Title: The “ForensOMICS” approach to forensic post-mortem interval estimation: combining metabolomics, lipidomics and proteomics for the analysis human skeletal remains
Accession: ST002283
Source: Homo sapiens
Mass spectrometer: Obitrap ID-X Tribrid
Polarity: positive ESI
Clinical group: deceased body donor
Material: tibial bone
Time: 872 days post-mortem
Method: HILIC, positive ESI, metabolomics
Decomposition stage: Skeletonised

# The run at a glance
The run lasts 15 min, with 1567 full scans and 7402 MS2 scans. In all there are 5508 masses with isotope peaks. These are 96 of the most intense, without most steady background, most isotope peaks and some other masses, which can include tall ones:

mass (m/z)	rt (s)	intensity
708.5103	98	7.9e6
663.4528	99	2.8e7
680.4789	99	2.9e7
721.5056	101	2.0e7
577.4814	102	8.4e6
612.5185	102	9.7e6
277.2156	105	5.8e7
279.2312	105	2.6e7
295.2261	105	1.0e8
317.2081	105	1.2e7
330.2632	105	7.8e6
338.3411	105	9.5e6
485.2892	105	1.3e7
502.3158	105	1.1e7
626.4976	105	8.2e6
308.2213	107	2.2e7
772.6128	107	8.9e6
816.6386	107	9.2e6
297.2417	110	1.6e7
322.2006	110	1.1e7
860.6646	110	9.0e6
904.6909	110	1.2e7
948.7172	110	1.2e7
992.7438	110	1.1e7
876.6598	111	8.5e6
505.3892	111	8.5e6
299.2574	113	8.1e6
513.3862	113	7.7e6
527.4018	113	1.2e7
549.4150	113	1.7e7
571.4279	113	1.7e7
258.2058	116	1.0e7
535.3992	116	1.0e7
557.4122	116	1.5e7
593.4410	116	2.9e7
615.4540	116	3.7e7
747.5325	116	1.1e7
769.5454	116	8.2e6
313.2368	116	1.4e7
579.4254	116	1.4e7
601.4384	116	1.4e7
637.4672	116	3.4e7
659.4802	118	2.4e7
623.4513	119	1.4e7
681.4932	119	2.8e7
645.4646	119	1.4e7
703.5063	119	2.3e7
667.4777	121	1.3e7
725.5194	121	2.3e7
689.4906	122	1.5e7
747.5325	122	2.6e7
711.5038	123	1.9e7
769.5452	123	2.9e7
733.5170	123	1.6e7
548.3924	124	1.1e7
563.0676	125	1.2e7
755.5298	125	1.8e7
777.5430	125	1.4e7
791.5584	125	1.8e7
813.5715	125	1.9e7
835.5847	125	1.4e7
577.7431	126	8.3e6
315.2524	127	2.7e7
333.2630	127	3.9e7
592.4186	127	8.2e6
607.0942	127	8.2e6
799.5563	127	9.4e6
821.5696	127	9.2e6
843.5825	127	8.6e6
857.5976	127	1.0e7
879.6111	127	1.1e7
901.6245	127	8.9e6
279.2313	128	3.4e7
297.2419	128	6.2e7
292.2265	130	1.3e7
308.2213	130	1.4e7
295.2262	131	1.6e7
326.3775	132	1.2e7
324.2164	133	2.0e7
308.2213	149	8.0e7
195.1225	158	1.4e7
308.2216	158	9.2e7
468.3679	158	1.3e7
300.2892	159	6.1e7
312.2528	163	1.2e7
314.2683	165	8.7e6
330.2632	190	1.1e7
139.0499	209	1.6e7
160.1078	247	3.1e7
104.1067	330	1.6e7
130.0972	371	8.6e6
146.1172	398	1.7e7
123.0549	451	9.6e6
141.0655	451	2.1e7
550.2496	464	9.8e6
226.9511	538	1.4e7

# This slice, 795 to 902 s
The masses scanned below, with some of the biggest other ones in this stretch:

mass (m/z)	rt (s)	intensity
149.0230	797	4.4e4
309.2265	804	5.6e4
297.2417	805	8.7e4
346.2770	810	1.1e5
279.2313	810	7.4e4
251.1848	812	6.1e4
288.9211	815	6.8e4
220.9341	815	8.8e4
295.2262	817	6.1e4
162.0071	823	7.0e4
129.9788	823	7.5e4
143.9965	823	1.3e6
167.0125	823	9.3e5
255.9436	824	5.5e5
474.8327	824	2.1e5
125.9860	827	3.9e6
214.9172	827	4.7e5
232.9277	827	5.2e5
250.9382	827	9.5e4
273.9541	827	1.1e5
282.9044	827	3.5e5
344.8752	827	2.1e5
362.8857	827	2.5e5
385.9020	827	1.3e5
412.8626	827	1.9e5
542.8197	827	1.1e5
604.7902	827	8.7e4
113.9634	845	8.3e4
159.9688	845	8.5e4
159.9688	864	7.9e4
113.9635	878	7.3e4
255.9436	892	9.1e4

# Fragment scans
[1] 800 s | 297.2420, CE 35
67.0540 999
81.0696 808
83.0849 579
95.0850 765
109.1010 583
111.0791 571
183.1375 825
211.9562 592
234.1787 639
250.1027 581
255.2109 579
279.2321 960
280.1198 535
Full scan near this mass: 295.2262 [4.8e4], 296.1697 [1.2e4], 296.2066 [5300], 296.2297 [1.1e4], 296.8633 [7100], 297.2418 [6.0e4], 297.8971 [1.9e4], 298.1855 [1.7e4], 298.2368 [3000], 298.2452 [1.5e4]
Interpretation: Composition C18H33O3+; not identified further.
Fragment ions: 183.1375: C11H19O2+ loss of C7H14O; 111.0791: C7H11O+ loss of C11H22O2; 109.1010: C8H13+ loss of C10H20O3; 95.0850: C7H11+; 83.0849: C6H11+; 81.0696: C6H9+; 67.0540: C5H7+

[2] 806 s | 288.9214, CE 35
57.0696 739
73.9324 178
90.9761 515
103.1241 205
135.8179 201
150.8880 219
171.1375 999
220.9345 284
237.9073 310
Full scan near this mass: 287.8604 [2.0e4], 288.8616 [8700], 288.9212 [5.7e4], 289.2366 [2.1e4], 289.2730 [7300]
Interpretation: No confident match or formula.

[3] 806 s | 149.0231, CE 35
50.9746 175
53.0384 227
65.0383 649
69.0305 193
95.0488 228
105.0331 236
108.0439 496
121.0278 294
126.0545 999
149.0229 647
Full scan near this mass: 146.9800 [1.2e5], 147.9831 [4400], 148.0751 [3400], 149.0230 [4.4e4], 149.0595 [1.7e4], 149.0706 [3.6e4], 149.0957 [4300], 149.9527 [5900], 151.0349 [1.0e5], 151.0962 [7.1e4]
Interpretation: Composition C8H5O3+; not identified further. The spectrum may be mixed.

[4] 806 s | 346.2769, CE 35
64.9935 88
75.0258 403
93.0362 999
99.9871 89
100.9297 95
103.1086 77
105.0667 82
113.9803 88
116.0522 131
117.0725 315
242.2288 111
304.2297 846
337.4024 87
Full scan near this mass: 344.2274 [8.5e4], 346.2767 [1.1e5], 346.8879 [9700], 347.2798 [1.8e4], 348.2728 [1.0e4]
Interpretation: Mass differences fit C3H6 to 304.2297. Candidate ion formulas, none certain: C19H40NO2S+, score 0.32.

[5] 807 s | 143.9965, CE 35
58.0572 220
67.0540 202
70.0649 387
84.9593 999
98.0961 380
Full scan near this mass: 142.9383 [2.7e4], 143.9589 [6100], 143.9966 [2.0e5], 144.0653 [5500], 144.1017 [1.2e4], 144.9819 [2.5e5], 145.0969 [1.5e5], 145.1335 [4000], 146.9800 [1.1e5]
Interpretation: Reads as inorganic or metal-containing ion. This scan alone may not settle the call.

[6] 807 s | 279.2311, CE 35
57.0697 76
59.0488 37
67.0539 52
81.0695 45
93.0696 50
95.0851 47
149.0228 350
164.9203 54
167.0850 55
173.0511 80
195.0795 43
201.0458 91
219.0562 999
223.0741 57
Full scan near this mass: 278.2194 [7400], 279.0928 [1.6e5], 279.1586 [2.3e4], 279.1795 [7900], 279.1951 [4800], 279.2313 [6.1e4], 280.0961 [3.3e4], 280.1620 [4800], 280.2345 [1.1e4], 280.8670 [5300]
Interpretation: Composition C18H31O2+; not identified further. This scan alone may not settle the call. Much of the strong signal is not assigned to this ion. The spectrum may be mixed.

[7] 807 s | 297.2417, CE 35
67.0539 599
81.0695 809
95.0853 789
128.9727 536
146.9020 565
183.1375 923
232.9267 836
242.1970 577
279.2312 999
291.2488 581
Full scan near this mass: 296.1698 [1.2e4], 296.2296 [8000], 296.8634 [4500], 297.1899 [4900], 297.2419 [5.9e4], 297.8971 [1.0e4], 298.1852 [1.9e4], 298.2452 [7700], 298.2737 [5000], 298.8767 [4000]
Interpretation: Composition C18H33O3+; not identified further.
Fragment ions: 279.2312: C18H31O2+ loss of H2O; 183.1375: C11H19O2+ loss of C7H14O; 95.0853: C7H11+; 81.0695: C6H9+; 67.0539: C5H7+

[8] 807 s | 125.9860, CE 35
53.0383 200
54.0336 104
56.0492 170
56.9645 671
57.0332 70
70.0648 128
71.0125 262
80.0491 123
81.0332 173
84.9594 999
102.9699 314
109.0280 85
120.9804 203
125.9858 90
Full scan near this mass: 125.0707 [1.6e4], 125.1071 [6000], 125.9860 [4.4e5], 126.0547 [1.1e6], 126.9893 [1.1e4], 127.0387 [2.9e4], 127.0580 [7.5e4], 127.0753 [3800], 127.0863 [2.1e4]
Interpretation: Likely calcium adduct ion: CaC3H4NO2+. The spectrum may be mixed.

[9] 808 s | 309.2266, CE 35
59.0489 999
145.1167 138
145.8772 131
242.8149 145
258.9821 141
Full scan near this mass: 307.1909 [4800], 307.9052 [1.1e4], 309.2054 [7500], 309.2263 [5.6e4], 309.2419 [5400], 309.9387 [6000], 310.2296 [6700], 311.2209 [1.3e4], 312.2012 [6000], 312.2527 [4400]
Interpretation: Tentatively PPG (5), CC(O)COC(C)COC(C)COC(C)COC(C)CO (C15H32O6, [M+H]+).
Chance of each structure for C15H32O6 [M+H]+: PPG (5), CC(O)COC(C)COC(C)COC(C)COC(C)CO (0.51); not listed (0.49)
Fragment ions: 59.0489: C3H7O+

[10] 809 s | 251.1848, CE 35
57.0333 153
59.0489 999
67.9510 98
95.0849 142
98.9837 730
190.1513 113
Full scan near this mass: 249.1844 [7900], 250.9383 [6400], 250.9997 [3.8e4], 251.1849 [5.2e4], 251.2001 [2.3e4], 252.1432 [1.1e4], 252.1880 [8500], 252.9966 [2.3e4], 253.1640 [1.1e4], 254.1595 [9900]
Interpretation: Ion C12H27O5+, likely [M+H]+ of C12H26O5; structure open.
Chance of each structure for C12H26O5 [M+H]+: Tetrapropylene glycol, CC(O)COC(C)COC(C)COC(C)CO (0.46); 3-[3-[3-(3-hydroxypropoxy)propoxy]propoxy]propan-1-ol, OCCCOCCCOCCCOCCCO (0.10); CC(O)COCC(C)OC(C)COCC(C)O (0.06); CC(O)COC(C)COCC(C)OCC(C)O (0.06); 1-[2-[2-(2-hydroxypropoxy)propoxy]propoxy]propan-2-ol, CC(O)COCC(C)OCC(C)OCC(C)O (0.06); not listed (0.26)
Fragment ions: 95.0849: C7H11+; 59.0489: C3H7O+ loss of C9H20O4; 57.0333: C3H5O+

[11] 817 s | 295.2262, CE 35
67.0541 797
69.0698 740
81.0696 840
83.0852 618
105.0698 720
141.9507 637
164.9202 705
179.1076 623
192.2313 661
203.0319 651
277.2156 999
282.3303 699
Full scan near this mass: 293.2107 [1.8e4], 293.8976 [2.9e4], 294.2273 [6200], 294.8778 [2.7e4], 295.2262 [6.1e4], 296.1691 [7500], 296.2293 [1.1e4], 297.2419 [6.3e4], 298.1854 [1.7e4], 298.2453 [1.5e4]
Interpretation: Composition C18H31O3+; not identified further.
Fragment ions: 277.2156: C18H29O2+ loss of H2O; 105.0698: C8H9+ loss of C10H22O3; 83.0852: C6H11+; 81.0696: C6H9+; 69.0698: C5H9+; 67.0541: C5H7+

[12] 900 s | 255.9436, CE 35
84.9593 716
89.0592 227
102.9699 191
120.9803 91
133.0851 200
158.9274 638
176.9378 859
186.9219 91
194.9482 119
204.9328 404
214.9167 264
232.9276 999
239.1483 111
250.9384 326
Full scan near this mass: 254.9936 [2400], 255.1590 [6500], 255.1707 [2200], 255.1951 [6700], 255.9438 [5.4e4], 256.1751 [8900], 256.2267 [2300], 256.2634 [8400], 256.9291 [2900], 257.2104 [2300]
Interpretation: Reads as inorganic or metal-containing ion.

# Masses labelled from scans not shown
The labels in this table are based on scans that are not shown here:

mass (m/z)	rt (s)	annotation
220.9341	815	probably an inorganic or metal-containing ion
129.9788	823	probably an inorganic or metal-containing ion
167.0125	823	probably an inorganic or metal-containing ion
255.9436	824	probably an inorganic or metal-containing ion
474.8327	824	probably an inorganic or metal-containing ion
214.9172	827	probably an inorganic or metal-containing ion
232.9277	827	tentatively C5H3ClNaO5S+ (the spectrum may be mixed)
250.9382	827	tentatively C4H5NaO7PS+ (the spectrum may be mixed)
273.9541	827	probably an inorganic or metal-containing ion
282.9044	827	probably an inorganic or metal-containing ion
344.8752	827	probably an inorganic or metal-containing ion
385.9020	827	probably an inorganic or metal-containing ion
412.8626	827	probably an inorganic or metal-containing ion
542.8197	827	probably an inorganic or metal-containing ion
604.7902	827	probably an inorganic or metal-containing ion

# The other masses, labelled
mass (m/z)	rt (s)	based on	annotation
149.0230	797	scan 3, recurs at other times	probably C8H5O3+ (the spectrum may be mixed) (perhaps background, or a peak's tail)
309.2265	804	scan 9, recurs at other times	tentatively PPG (5), C15H32O6 [M+H]+, usually a lab contaminant (perhaps background, or a peak's tail)
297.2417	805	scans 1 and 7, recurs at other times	C18H33O3+ (perhaps background, or a peak's tail)
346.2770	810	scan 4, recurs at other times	unlabelled (perhaps background, or a peak's tail)
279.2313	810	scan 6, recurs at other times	probably C18H31O2+ (the spectrum may be mixed) (perhaps background, or a peak's tail)
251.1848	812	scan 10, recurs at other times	probably C12H26O5 [M+H]+ (perhaps background, or a peak's tail)
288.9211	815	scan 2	unlabelled
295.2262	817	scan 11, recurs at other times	C18H31O3+ (perhaps background, or a peak's tail)
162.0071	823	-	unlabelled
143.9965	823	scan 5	probably an inorganic or metal-containing ion
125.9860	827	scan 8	probably a calcium adduct ion
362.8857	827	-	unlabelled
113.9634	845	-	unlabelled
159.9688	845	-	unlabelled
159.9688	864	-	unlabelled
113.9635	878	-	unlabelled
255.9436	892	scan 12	probably an inorganic or metal-containing ion